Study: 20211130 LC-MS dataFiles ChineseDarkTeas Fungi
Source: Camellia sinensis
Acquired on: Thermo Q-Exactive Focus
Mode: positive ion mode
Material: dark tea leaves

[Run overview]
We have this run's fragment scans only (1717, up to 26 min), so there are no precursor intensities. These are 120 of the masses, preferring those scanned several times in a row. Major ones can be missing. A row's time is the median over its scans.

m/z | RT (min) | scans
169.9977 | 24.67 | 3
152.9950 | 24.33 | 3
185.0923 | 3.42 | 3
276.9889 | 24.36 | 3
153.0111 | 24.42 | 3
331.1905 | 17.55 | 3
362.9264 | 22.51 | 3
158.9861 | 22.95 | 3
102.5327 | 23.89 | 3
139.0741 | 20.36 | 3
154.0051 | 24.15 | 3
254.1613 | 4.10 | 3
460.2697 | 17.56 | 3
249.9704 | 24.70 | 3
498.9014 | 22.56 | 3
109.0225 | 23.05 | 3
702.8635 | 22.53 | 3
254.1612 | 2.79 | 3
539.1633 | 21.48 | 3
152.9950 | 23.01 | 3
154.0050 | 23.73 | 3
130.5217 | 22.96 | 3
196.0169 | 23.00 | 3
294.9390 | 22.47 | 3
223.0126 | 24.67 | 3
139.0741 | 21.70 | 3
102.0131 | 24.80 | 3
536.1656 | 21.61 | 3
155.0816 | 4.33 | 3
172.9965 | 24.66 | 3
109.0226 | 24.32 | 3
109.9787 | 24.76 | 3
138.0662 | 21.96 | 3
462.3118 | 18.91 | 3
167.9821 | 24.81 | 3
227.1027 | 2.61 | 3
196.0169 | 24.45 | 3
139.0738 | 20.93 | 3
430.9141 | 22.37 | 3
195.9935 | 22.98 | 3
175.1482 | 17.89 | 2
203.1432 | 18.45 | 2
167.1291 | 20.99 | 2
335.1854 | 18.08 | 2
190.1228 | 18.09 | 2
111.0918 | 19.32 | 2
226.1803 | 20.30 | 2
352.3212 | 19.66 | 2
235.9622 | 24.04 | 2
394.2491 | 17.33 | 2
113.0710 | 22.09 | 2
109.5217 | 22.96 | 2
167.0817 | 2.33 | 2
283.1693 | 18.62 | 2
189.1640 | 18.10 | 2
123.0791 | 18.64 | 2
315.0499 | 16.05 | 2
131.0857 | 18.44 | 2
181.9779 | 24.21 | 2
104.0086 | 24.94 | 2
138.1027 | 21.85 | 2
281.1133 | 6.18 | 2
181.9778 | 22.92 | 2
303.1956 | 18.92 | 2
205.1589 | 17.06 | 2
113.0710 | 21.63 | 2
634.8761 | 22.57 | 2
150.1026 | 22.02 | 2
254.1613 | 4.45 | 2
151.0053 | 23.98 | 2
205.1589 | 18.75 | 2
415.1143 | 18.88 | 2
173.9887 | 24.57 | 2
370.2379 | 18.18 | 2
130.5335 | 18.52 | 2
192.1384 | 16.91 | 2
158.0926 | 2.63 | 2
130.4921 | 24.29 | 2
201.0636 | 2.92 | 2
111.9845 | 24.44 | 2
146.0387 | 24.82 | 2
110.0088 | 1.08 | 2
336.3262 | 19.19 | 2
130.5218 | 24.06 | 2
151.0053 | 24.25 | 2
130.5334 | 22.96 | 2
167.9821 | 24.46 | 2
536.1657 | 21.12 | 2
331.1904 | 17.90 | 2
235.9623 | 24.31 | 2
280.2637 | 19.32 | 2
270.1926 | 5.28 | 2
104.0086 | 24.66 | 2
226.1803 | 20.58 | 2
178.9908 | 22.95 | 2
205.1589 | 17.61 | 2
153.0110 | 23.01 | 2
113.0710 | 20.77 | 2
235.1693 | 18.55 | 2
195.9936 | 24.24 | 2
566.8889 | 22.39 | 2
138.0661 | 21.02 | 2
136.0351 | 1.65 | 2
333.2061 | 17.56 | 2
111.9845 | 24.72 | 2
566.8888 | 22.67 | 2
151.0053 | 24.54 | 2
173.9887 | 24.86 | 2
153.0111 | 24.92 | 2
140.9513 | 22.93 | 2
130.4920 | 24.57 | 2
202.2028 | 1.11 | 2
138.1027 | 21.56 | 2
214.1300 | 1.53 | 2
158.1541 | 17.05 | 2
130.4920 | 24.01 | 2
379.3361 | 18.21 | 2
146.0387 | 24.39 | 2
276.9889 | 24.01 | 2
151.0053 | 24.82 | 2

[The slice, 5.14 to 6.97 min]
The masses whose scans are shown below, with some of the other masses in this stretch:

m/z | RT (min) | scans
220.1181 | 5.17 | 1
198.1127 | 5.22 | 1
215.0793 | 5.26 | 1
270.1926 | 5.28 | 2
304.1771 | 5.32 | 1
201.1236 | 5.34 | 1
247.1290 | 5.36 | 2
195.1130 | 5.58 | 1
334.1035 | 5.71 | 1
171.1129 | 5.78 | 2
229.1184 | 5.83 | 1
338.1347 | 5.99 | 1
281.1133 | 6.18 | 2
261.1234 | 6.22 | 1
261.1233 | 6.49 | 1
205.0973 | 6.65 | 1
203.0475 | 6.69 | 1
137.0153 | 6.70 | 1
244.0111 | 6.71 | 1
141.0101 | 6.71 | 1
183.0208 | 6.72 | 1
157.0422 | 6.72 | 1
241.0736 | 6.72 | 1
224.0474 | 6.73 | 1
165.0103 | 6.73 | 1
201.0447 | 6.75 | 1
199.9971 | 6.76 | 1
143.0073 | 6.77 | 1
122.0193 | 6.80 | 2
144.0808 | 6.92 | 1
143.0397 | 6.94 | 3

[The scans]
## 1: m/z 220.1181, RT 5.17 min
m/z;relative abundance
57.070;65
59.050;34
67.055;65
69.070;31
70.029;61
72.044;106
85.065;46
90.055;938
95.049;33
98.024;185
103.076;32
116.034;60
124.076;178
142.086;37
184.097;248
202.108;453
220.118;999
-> [M+H]+, C9H17NO5, CC(C)(CO)C(O)C(=O)NCCC(=O)O, pantothenic acid [level 2]

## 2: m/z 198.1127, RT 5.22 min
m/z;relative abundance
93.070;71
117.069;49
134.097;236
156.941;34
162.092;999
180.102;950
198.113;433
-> Assigned product ions: 180.102 C10H14NO2+, 162.092 C10H12NO+. C10H16NO3+; most likely C10H15NO3 as [M+H]+. No structure assigned.

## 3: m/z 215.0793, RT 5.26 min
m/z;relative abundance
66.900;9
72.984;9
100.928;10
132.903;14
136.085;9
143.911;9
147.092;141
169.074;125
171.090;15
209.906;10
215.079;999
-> Precursor loses CO2 to 171.090, CH2O2 to 169.074. Assigned product ions: 171.090 C9H12N2Na+, 169.074 C9H10N2Na+, 147.092 C9H11N2+. Tentative composition C10H12N2NaO2+.

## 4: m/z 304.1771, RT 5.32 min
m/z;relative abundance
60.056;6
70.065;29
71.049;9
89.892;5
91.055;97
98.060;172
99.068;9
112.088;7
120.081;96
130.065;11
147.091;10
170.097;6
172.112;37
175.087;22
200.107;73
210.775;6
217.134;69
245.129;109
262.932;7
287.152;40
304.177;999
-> Precursor loses NH3 to 287.152. Likely N=C(N)NCCCC1NC(=O)C(Cc2ccccc2)NC1=O or a close isomer (C15H21N5O2, [M+H]+). Likely class: Carboxylic acids and derivatives.

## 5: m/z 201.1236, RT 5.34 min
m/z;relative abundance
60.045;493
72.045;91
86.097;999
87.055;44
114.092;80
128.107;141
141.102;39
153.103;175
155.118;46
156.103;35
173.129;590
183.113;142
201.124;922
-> Fragment formulas: 183.113 C9H15N2O2+, 173.129 C8H17N2O2+, 128.107 C7H14NO+, 114.092 C6H12NO+, 86.097 C5H12N+, 60.045 C2H6NO+. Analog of Serylleucine (CC(C)CC(NC(=O)C(N)CO)C(=O)O); mass difference -18.0106, -H2O. 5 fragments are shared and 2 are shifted. Ion formula C9H17N2O3+. The formula is firmer than the structure.

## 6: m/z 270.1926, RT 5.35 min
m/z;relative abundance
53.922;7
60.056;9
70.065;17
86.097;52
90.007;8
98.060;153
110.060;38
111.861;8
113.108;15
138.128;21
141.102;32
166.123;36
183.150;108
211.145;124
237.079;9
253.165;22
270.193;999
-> C12H24N5O2+; most likely C12H23N5O2 as [M+H]+. No structure assigned.
Structure candidates for C12H23N5O2 [M+H]+, most likely first:
- cyclo(L-Leu-Arg), CC(C)CC1NC(=O)C(CCCNC(=N)N)NC1=O: 0.44
- CCC(C)C1NC(=O)C(CCCNC(=N)N)NC1=O (in silico): 0.07
- something else: 0.49

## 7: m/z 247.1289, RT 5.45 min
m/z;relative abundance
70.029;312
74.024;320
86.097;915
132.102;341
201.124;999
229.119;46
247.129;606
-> Assigned ions: 201.124 C9H17N2O3+, 86.097 C5H12N+. C10H19N2O5+; most likely C10H18N2O5 as [M+H]+. No structure assigned.
Structure candidates for C10H18N2O5 [M+H]+, most likely first:
- beta-Aspartylleucine, CC(C)CC(NC(=O)CC(N)C(=O)O)C(=O)O: 0.43
- Asp-Ile, CCC(C)C(NC(=O)C(N)CC(=O)O)C(=O)O: 0.03
- something else: 0.54

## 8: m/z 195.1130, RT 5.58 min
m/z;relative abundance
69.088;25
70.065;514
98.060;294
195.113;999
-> Ion formula C10H15N2O2+; adduct and structure open.

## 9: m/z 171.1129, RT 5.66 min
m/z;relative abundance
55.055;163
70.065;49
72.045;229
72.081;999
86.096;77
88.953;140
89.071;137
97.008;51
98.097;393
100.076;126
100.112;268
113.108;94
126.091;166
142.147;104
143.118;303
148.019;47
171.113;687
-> Ion formula C8H15N2O2+; adduct and structure open. Likely class: Carboxylic acids and derivatives.

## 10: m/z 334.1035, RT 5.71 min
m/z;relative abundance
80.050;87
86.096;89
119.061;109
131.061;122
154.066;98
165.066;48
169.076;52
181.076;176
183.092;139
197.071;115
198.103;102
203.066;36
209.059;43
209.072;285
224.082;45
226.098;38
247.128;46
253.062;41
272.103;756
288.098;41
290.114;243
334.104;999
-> Precursor loses CO2 to 290.114. C15H16N3O6+; most likely C15H15N3O6 as [M+H]+. No structure assigned.

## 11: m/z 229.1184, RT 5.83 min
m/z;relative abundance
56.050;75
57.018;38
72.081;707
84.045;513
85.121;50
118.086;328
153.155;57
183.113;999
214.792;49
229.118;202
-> Assigned ions: 183.113 C9H15N2O2+, 118.086 C5H12NO2+, 84.045 C4H6NO+, 72.081 C4H10N+. Ion formula C10H17N2O4+; adduct and structure open. Likely class: Carboxylic acids and derivatives.
Structure candidates for C10H16N2O4 [M+H]+, most likely first:
- Pyroglutamylvaline, CC(C)C(NC(=O)C1CCC(=O)N1)C(=O)O: 0.29
- 3-(3,6-dioxo-5-propan-2-ylpiperazin-2-yl)propanoic acid, CC(C)C1NC(=O)C(CCC(=O)O)NC1=O: 0.07
- something else: 0.64

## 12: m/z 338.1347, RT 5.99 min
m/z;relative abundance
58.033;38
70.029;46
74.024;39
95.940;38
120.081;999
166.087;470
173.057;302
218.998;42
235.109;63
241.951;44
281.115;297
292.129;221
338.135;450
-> Precursor loses CH2O2 to 292.129. [M+H]+ of C15H19N3O6; a weak lead is Gly-Asp-Phe, NCC(=O)NC(CC(=O)O)C(=O)NC(Cc1ccccc1)C(=O)O or something close to it.

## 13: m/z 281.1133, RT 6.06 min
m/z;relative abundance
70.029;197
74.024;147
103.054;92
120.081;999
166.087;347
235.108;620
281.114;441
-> Precursor loses CH2O2 to 235.108. Assigned product ions: 235.108 C12H15N2O3+, 120.081 C8H10N+. [M+H]+ of C13H16N2O5; best candidate, uncertain: beta-aspartyl-phenylalanine, NC(CC(=O)NC(Cc1ccccc1)C(=O)O)C(=O)O.
Structure candidates for C13H16N2O5 [M+H]+, most likely first:
- beta-aspartyl-phenylalanine, NC(CC(=O)NC(Cc1ccccc1)C(=O)O)C(=O)O: 0.61
- Asp-Phe, NC(CC(=O)O)C(=O)NC(Cc1ccccc1)C(=O)O: 0.05
- something else: 0.34

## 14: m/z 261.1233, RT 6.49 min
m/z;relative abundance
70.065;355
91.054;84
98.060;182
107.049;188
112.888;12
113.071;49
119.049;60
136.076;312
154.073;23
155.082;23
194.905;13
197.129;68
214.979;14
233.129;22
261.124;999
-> Marker ions: 136.076 tyrosine immonium, 107.049 hydroxybenzyl, 70.065 pyrrolinium (proline/pyrrolidine immonium). Putatively cyclo(tyrosyl-prolyl) (C14H16N2O3, [M+H]+): O=C1C(Cc2ccc(O)cc2)N=C(O)C2CCCN12. Compound class: Organic acids and derivatives > Carboxylic acids and derivatives.

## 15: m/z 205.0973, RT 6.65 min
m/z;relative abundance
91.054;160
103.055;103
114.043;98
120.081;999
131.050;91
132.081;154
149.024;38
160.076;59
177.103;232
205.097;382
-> Precursor loses CO to 177.103. Assigned product ions: 177.103 C10H13N2O+, 132.081 C9H10N+, 131.050 C9H7O+, 120.081 C8H10N+, 103.055 C8H7+, 91.054 C7H7+. [M+H]+ of C11H12N2O2; a weak lead is O=C1CNC(=O)C(Cc2ccccc2)N1 or something close to it. Likely class: Carboxylic acids and derivatives.

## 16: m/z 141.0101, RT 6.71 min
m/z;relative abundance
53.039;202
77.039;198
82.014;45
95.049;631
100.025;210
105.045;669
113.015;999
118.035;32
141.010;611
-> Precursor loses CO to 113.015. Fragment formulas: 113.015 C6H6Cl+, 77.039 C6H5+, 53.039 C4H5+. C7H6ClO+; most likely C7H5ClO as [M+H]+. No structure assigned.

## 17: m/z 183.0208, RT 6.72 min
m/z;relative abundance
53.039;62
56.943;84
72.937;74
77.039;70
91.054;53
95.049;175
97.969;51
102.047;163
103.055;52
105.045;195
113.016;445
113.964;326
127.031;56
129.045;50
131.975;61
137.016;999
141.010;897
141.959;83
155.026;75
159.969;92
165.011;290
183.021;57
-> Ion formula C9H8ClO2+; adduct and structure open.

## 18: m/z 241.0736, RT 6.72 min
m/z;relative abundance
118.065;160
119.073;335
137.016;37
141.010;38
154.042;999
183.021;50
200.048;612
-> Ion formula C11H14ClN2O2+; adduct and structure open. Likely class: Carboxylic acids and derivatives.

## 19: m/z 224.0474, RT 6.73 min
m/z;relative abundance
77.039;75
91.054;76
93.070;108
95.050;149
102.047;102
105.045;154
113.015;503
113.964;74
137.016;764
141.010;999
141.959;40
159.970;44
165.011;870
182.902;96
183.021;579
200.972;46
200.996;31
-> Assigned product ions: 183.021 C9H8ClO2+, 165.011 C9H6ClO+, 141.010 C7H6ClO+, 137.016 C8H6Cl+, 113.015 C6H6Cl+, 95.050 C6H7O+. Tentative composition C11H11ClNO2+.

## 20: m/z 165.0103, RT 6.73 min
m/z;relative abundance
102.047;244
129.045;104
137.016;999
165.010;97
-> Ion formula C9H6ClO+; adduct and structure open.

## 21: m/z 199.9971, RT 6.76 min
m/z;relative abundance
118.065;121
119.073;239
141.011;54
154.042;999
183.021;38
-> Likely inorganic or metal-containing ion. This scan alone may not settle the call.

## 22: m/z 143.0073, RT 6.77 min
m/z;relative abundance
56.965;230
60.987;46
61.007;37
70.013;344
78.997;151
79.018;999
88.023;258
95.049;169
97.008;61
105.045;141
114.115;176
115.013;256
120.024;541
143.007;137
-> Precursor loses CO to 115.013. Tentative composition C7H6ClO+. The selected precursor is its M+2 isotope peak.

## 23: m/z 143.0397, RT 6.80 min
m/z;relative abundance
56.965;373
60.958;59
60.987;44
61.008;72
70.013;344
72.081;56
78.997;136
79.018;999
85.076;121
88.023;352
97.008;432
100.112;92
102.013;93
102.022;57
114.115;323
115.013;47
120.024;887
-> No confident match or formula.

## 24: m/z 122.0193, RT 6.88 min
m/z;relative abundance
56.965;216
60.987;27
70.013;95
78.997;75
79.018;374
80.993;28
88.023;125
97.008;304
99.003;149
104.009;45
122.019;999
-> Precursor loses H2O to 104.009.

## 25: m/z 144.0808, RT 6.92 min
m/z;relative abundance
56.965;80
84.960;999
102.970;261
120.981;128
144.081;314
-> Tentative composition C10H10N+. Some main peaks are unassigned, so the spectrum may be mixed.

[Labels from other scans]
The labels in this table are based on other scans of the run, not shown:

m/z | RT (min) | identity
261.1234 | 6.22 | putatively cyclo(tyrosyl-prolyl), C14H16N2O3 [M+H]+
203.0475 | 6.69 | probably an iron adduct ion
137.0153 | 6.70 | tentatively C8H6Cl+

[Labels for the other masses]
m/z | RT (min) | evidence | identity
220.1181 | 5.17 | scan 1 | putatively pantothenic acid, C9H17NO5 [M+H]+
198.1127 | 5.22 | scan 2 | probably C10H15NO3 [M+H]+
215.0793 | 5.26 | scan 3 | tentatively C10H12N2NaO2+
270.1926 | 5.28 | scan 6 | probably C12H23N5O2 [M+H]+
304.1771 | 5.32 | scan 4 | likely N=C(N)NCCCC1NC(=O)C(Cc2ccccc2)NC1=O or an isomer, C15H21N5O2 [M+H]+
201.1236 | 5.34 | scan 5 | C9H17N2O3+
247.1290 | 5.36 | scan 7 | probably C10H18N2O5 [M+H]+
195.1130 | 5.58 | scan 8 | C10H15N2O2+
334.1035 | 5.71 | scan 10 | probably C15H15N3O6 [M+H]+
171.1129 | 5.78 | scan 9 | C8H15N2O2+
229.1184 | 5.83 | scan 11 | C10H17N2O4+
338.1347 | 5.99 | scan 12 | tentatively Gly-Asp-Phe or an isomer, C15H19N3O6 [M+H]+
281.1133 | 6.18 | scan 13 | tentatively beta-aspartyl-phenylalanine, C13H16N2O5 [M+H]+
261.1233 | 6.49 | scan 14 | putatively cyclo(tyrosyl-prolyl), C14H16N2O3 [M+H]+
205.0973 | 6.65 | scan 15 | tentatively O=C1CNC(=O)C(Cc2ccccc2)N1 or an isomer, C11H12N2O2 [M+H]+
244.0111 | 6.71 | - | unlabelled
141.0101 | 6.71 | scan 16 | probably C7H5ClO [M+H]+
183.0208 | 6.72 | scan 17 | C9H8ClO2+
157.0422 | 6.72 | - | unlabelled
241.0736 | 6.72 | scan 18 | C11H14ClN2O2+
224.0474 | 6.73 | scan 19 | tentatively C11H11ClNO2+
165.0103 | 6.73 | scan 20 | C9H6ClO+
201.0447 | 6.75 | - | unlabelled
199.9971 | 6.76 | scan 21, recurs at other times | probably an inorganic or metal-containing ion (perhaps background, or a peak's tail)
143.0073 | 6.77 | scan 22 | perhaps an isotope peak of C7H6ClO+
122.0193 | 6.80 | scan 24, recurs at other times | unlabelled (perhaps background, or a peak's tail)
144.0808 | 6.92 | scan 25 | tentatively C10H10N+ (the spectrum may be mixed)
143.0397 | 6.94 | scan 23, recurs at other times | unlabelled (perhaps background, or a peak's tail)